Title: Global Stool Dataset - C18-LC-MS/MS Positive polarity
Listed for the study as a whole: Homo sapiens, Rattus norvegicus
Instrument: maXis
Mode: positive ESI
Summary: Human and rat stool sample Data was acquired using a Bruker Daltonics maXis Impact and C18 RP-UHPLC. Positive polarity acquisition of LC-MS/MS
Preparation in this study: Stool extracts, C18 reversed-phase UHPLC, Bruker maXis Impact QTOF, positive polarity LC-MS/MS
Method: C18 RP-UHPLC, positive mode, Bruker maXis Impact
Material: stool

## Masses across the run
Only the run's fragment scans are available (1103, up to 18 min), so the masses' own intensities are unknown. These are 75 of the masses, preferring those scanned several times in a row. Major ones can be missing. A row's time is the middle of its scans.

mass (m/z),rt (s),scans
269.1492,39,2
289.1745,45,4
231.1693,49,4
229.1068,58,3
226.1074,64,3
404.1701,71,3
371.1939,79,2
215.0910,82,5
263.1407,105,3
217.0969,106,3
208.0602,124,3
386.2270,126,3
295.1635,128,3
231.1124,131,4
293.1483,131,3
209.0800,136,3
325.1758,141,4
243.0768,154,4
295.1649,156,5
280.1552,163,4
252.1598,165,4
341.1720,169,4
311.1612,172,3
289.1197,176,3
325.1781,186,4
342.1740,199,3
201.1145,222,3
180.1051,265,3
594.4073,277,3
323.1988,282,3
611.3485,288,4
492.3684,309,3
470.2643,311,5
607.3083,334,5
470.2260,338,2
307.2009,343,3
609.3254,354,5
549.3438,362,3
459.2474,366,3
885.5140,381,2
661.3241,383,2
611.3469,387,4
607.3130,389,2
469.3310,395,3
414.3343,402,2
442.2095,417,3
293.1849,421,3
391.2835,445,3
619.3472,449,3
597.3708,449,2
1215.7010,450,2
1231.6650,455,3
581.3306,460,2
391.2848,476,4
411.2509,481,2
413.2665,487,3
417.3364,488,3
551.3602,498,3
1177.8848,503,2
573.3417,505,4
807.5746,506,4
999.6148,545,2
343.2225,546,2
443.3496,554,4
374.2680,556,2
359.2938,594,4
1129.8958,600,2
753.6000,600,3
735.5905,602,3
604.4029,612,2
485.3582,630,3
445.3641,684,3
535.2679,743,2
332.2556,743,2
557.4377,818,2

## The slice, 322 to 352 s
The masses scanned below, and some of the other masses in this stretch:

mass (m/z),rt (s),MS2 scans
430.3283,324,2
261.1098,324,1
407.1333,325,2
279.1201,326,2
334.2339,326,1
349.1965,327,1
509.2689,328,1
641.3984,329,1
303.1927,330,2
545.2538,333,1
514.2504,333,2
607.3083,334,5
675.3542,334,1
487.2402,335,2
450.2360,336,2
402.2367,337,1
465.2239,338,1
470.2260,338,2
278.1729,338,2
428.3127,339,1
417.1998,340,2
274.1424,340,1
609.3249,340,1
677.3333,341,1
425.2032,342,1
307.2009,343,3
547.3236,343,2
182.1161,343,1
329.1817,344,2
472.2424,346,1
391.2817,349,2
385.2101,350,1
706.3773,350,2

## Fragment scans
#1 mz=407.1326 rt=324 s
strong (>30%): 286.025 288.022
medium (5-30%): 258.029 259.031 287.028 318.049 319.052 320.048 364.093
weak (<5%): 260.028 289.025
Amlodipine metabolite M9, CCOC(=O)c1c(COCCN)nc(C)c(C(=O)OC)c1-c1ccccc1Cl; C20H23ClN2O5, [M+H]+. No standard was run. Much of the strong signal is not assigned to this ion.

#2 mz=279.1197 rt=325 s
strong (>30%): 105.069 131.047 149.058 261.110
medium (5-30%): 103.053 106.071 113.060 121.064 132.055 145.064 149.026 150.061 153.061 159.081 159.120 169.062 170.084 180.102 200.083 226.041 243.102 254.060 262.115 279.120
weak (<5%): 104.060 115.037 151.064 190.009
C15H19O5+; most likely C15H18O5 as [M+H]+. No structure assigned.
Chance of each structure for C15H18O5 [M+H]+: CC(CC(=O)CC(C)c1ccc(C(=O)O)cc1)C(=O)O (in silico) (15%); something else (85%)
Fragment ions: m/z 103.053 C8H7+ loss of C7H12O5; m/z 105.069 C8H9+ loss of C7H10O5; m/z 113.060 C6H9O2+ loss of C9H10O3; m/z 115.037 C5H7O3+ loss of C10H12O2; m/z 121.064 C8H9O+ loss of C7H10O4; m/z 131.047 C9H7O+ loss of C6H12O4; m/z 145.064 C10H9O+ loss of C5H10O4; m/z 149.058 C9H9O2+ loss of C6H10O3; m/z 159.081 C11H11O+ loss of C4H8O4; m/z 169.062 C12H9O+; m/z 243.102 C15H15O3+ loss of 2 H2O; m/z 261.110 C15H17O4+ loss of H2O; m/z 279.120 C15H19O5+ (precursor)

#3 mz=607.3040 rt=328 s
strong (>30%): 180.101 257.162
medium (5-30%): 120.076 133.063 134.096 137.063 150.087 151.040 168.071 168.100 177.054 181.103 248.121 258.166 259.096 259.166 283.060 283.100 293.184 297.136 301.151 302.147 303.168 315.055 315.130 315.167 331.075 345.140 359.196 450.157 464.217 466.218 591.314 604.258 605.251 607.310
C33H43N4O7+; most likely C33H42N4O7 as [M+H]+. No structure assigned. This scan alone may not settle the call.
Fragment ions: m/z 120.076 C3H10N3O2+; m/z 133.063 C9H9O+; m/z 134.096 C9H12N+; m/z 150.087 C4H12N3O3+; m/z 151.040 C8H7O3+; m/z 168.100 C9H14NO2+; m/z 177.054 C10H9O3+; m/z 248.121 C9H18N3O5+; m/z 283.100 C11H15N4O5+; m/z 302.147 C16H20N3O3+; m/z 450.157 C25H24NO7+ loss of C8H19N3; m/z 466.218 C27H32NO6+ loss of C6H11N3O; m/z 607.310 C33H43N4O7+ (precursor)

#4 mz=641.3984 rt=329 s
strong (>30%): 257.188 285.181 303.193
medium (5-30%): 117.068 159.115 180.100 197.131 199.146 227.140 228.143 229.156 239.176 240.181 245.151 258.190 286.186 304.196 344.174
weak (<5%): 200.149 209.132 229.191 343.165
Tentative composition C38H57O8+.
Fragment ions: m/z 117.068 C9H9+; m/z 159.115 C12H15+; m/z 197.131 C15H17+; m/z 199.146 C15H19+; m/z 209.132 C16H17+; m/z 227.140 C16H19O+; m/z 229.156 C16H21O+; m/z 239.176 C18H23+; m/z 245.151 C16H21O2+; m/z 257.188 C18H25O+; m/z 285.181 C19H25O2+; m/z 303.193 C19H27O3+; m/z 343.165 C24H23O2+

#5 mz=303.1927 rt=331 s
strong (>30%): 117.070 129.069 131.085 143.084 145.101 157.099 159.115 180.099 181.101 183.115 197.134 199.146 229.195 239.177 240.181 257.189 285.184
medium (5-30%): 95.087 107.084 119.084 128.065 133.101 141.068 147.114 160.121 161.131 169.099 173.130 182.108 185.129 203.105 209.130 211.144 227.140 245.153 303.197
The ion is C19H27O3+.
Fragment ions: m/z 107.084 C8H11+ loss of C11H16O3; m/z 117.070 C9H9+ loss of C10H18O3; m/z 119.084 C9H11+ loss of C10H16O3; m/z 129.069 C10H9+ loss of C9H18O3; m/z 131.085 C10H11+ loss of C9H16O3; m/z 133.101 C10H13+ loss of C9H14O3; m/z 141.068 C11H9+ loss of C8H18O3; m/z 143.084 C11H11+ loss of C8H16O3; m/z 145.101 C11H13+ loss of C8H14O3; m/z 147.114 C11H15+ loss of C8H12O3; m/z 157.099 C12H13+ loss of C7H14O3; m/z 159.115 C12H15+ loss of C7H12O3; m/z 161.131 C12H17+ loss of C7H10O3; m/z 169.099 C13H13+ loss of C6H14O3; m/z 173.130 C13H17+ loss of C6H10O3; m/z 183.115 C14H15+ loss of C5H12O3; m/z 197.134 C15H17+ loss of C4H10O3; m/z 199.146 C15H19+ loss of C4H8O3; m/z 203.105 C13H15O2+ loss of C6H12O; m/z 209.130 C16H17+; m/z 227.140 C16H19O+ loss of C3H8O2; m/z 229.195 C17H25+ loss of C2H2O3; m/z 239.177 C18H23+ loss of CH2O2 + H2O; m/z 245.153 C16H21O2+ loss of C3H6O; m/z 257.189 C18H25O+ loss of CH2O2; m/z 285.184 C19H25O2+ loss of H2O; m/z 303.197 C19H27O3+ (precursor)

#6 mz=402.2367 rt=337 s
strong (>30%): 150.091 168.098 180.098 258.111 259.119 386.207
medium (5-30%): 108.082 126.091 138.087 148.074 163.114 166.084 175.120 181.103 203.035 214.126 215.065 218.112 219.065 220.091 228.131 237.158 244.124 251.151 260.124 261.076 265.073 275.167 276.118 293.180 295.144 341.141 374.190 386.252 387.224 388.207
Low-mass fragments fit 108.082 C7H10N+. Formula candidates: C22H32N3O4+, score 0.13.

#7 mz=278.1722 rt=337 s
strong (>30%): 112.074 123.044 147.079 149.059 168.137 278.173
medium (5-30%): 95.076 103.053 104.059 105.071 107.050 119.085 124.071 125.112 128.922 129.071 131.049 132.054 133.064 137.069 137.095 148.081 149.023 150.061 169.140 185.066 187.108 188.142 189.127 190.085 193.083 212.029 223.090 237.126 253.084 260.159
C16H24NO3+; most likely C16H23NO3 as [M+H]+. No structure assigned.
Chance of each structure for C16H23NO3 [M+H]+: O=C(CCCCc1ccc(O)c(O)c1)N1CCCCC1 (44%); something else (56%)
Fragment ions: m/z 103.053 C8H7+ loss of C8H17NO3; m/z 107.050 C7H7O+ loss of C9H17NO2; m/z 112.074 C6H10NO+ loss of C10H14O2; m/z 119.085 C9H11+ loss of C7H13NO3; m/z 123.044 C7H7O2+ loss of C9H17NO; m/z 129.071 C10H9+ loss of C6H15NO3; m/z 131.049 C9H7O+ loss of C7H17NO2; m/z 133.064 C9H9O+ loss of C7H15NO2; m/z 137.095 C9H13O+ loss of C7H11NO2; m/z 147.079 C10H11O+ loss of C6H13NO2; m/z 149.023 C8H5O3+ loss of C8H19N; m/z 149.059 C9H9O2+ loss of C7H15NO; m/z 168.137 C10H18NO+ loss of C6H6O2; m/z 188.142 C13H18N+ loss of C3H6O3; m/z 189.127 C13H17O+ loss of C3H7NO2; m/z 190.085 C11H12NO2+ loss of C5H12O; m/z 278.173 C16H24NO3+ (precursor)

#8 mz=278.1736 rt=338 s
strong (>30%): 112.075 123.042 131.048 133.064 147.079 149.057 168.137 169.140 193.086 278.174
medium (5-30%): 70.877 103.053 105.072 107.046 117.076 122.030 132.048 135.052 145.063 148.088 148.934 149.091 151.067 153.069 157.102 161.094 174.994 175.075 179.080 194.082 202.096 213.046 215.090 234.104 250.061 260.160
C16H24NO3+; most likely C16H23NO3 as [M+H]+. No structure assigned.
Chance of each structure for C16H23NO3 [M+H]+: O=C(CCCCc1ccc(O)c(O)c1)N1CCCCC1 (44%); something else (56%)
Fragment ions: m/z 103.053 C8H7+ loss of C8H17NO3; m/z 112.075 C6H10NO+ loss of C10H14O2; m/z 123.042 C7H7O2+ loss of C9H17NO; m/z 131.048 C9H7O+ loss of C7H17NO2; m/z 133.064 C9H9O+ loss of C7H15NO2; m/z 145.063 C10H9O+ loss of C6H15NO2; m/z 147.079 C10H11O+ loss of C6H13NO2; m/z 149.057 C9H9O2+ loss of C7H15NO; m/z 157.102 C12H13+ loss of C4H11NO3; m/z 161.094 C11H13O+ loss of C5H11NO2; m/z 168.137 C10H18NO+ loss of C6H6O2; m/z 175.075 C11H11O2+ loss of C5H13NO; m/z 193.086 C11H13O3+ loss of C5H11N; m/z 194.082 C10H12NO3+ loss of C6H12; m/z 278.174 C16H24NO3+ (precursor)

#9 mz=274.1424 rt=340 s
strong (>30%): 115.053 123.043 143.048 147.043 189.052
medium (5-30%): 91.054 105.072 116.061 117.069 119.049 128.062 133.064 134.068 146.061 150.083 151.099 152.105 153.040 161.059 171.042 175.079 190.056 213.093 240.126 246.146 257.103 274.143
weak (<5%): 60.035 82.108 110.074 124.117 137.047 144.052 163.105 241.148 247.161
[M+H]+ of C16H19NO3; best candidate, uncertain: O=C(C=CC=Cc1ccc(O)c(O)c1)N1CCCCC1.
Chance of each structure for C16H19NO3 [M+H]+: O=C(C=CC=Cc1ccc(O)c(O)c1)N1CCCCC1 (62%); O=C(C=CC=Cc1cccc(O)c1O)N1CCCCC1 (in silico) (3%); something else (35%)
Fragment ions: m/z 91.054 C7H7+ loss of C9H13NO3; m/z 115.053 C9H7+ loss of C7H13NO3; m/z 117.069 C9H9+ loss of C7H11NO3; m/z 119.049 C8H7O+ loss of C8H13NO2; m/z 123.043 C7H7O2+ loss of C9H13NO; m/z 133.064 C9H9O+ loss of C7H11NO2; m/z 143.048 C10H7O+ loss of C6H13NO2; m/z 147.043 C9H7O2+ loss of C7H13NO; m/z 152.105 C9H14NO+ loss of C7H6O2; m/z 161.059 C10H9O2+ loss of C6H11NO; m/z 171.042 C11H7O2+ loss of C5H13NO; m/z 189.052 C11H9O3+ loss of C5H11N; m/z 246.146 C15H20NO2+ loss of CO; m/z 274.143 C16H20NO3+ (precursor)

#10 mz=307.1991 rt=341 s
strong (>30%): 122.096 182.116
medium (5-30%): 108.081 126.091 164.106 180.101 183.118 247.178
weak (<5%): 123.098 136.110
Tentative composition C17H27N2O3+.
Fragment ions: m/z 108.081 C7H10N+ loss of C10H17NO3; m/z 122.096 C8H12N+ loss of C9H15NO3; m/z 126.091 C7H12NO+ loss of C10H15NO2; m/z 136.110 C9H14N+ loss of C8H13NO3; m/z 164.106 C10H14NO+ loss of C7H13NO2; m/z 182.116 C10H16NO2+ loss of C7H11NO; m/z 247.178 C15H23N2O+ loss of C2H4O2

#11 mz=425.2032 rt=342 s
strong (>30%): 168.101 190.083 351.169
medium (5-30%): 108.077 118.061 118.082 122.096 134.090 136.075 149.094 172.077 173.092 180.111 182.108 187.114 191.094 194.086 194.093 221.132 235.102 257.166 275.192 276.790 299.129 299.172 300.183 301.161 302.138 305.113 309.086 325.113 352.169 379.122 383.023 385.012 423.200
[M+H]+ of C24H28N2O5; a weak lead is benazepril, CCOC(=O)C(CCc1ccccc1)NC1CCc2ccccc2N(CC(=O)O)C1=O or something close to it.
Fragment ions: m/z 122.096 C8H12N+; m/z 136.075 C8H10NO+; m/z 149.094 C10H13O+; m/z 168.101 C9H14NO2+; m/z 173.092 C7H13N2O3+; m/z 221.132 C17H17+; m/z 257.166 C16H21N2O+ loss of C8H8O4; m/z 299.172 C18H23N2O2+ loss of C6H6O3; m/z 301.161 C22H21O+ loss of C2H8N2O4; m/z 302.138 C17H20NO4+ loss of C7H9NO; m/z 309.086 C17H13N2O4+ loss of C7H16O; m/z 351.169 C21H23N2O3+ loss of C3H6O2

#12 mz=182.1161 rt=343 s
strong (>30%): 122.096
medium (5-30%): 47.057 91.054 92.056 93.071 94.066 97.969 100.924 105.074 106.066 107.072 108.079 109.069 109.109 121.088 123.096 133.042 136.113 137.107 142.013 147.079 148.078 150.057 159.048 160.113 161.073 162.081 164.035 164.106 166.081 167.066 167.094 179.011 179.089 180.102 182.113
C10H16NO2+; most likely C10H15NO2 as [M+H]+. No structure assigned.
Fragment ions: m/z 91.054 C7H7+ loss of C3H9NO2; m/z 93.071 C7H9+ loss of C3H7NO2; m/z 94.066 C6H8N+ loss of C4H8O2; m/z 106.066 C7H8N+ loss of C3H8O2; m/z 108.079 C7H10N+ loss of C3H6O2; m/z 122.096 C8H12N+ loss of C2H4O2; m/z 136.113 C9H14N+ loss of CH2O2; m/z 147.079 C10H11O+ loss of H2O + NH3; m/z 164.106 C10H14NO+ loss of H2O

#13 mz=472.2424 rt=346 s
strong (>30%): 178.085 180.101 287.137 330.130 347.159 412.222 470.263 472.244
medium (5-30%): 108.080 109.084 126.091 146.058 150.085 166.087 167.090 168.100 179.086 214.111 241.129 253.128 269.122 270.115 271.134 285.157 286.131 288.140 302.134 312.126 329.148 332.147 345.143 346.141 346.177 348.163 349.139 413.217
C25H34N3O6+; most likely C25H33N3O6 as [M+H]+. No structure assigned. Likely class: Tetrapyrroles and derivatives. This scan alone may not settle the call.
Fragment ions: m/z 108.080 C7H10N+; m/z 126.091 C7H12NO+; m/z 146.058 C9H8NO+; m/z 150.085 C4H12N3O3+; m/z 166.087 C9H12NO2+; m/z 168.100 C9H14NO2+; m/z 178.085 C10H12NO2+; m/z 271.134 C17H19O3+; m/z 285.157 C17H21N2O2+ loss of C8H13NO4; m/z 287.137 C16H19N2O3+ loss of C9H15NO3; m/z 329.148 C18H21N2O4+ loss of C7H13NO2; m/z 330.130 C18H20NO5+ loss of C7H14N2O; m/z 332.147 C18H22NO5+ loss of C7H12N2O; m/z 412.222 C23H30N3O4+ loss of C2H4O2; m/z 472.244 C25H34N3O6+ (precursor)

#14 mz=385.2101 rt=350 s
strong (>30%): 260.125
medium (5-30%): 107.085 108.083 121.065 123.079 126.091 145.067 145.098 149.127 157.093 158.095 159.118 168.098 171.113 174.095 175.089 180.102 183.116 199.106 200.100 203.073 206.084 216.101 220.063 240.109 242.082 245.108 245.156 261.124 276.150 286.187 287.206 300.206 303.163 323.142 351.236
Tentative composition C22H29N2O4+. This scan alone may not settle the call.
Fragment ions: m/z 107.085 C8H11+; m/z 121.065 C8H9O+; m/z 123.079 C8H11O+; m/z 126.091 C7H12NO+; m/z 145.098 C6H13N2O2+; m/z 149.127 C6H17N2O2+; m/z 158.095 C11H12N+; m/z 159.118 C12H15+; m/z 171.113 C8H15N2O2+; m/z 183.116 C14H15+; m/z 199.106 C9H15N2O3+ loss of C13H14O; m/z 216.101 C13H14NO2+ loss of C9H15NO2; m/z 242.082 C14H12NO3+ loss of C8H17NO; m/z 260.125 C15H18NO3+ loss of C7H11NO

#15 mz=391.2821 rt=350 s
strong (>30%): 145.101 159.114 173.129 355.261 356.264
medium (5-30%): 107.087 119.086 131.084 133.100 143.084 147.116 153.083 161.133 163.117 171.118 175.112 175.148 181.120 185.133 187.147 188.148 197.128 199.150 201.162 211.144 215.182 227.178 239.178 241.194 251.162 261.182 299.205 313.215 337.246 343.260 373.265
The ion is C24H39O4+. Likely class: Steroids and steroid derivatives.
Fragment ions: m/z 119.086 C9H11+; m/z 131.084 C10H11+; m/z 133.100 C10H13+; m/z 143.084 C11H11+; m/z 145.101 C11H13+; m/z 147.116 C11H15+; m/z 159.114 C12H15+; m/z 161.133 C12H17+; m/z 175.112 C12H15O+; m/z 175.148 C13H19+; m/z 181.120 C11H17O2+; m/z 185.133 C14H17+; m/z 187.147 C14H19+; m/z 201.162 C15H21+ loss of C9H18O4; m/z 227.178 C17H23+ loss of C7H16O4; m/z 241.194 C18H25+ loss of C6H14O4; m/z 251.162 C15H23O3+ loss of C9H16O; m/z 261.182 C17H25O2+ loss of C7H14O2; m/z 313.215 C21H29O2+; m/z 343.260 C23H35O2+ loss of CH4O2; m/z 355.261 C24H35O2+ loss of 2 H2O

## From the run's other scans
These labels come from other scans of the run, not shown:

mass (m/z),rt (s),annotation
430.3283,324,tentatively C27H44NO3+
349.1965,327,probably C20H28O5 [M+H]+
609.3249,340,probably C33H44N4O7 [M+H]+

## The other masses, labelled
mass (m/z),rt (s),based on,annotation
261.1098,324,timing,probably [M+H-H2O]+ of the molecule that gives 279.1201 (C15H18O5)
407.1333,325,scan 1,"likely Amlodipine metabolite M9, C20H23ClN2O5 [M+H]+ (the spectrum may be mixed)"
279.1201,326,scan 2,probably C15H18O5 [M+H]+
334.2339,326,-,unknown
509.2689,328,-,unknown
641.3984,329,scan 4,tentatively C38H57O8+
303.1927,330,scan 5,C19H27O3+
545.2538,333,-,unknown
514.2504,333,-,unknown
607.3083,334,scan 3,probably C33H42N4O7 [M+H]+
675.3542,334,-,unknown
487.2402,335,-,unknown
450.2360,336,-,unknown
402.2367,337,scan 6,unknown
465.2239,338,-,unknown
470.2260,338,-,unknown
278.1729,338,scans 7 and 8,probably C16H23NO3 [M+H]+
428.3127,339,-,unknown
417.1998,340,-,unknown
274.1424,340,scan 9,"tentatively O=C(C=CC=Cc1ccc(O)c(O)c1)N1CCCCC1, C16H19NO3 [M+H]+"
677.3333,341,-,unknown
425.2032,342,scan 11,"tentatively benazepril or an isomer, C24H28N2O5 [M+H]+"
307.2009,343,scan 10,tentatively C17H27N2O3+
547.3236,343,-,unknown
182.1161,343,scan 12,probably C10H15NO2 [M+H]+
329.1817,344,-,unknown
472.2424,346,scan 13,probably C25H33N3O6 [M+H]+
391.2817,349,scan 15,C24H39O4+
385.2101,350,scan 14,tentatively C22H29N2O4+
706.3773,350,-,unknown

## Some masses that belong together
- At 326 s, 2 masses probably come from one molecule, C15H18O5: 279.1201 [M+H]+ and 261.1098 [M+H-H2O]+.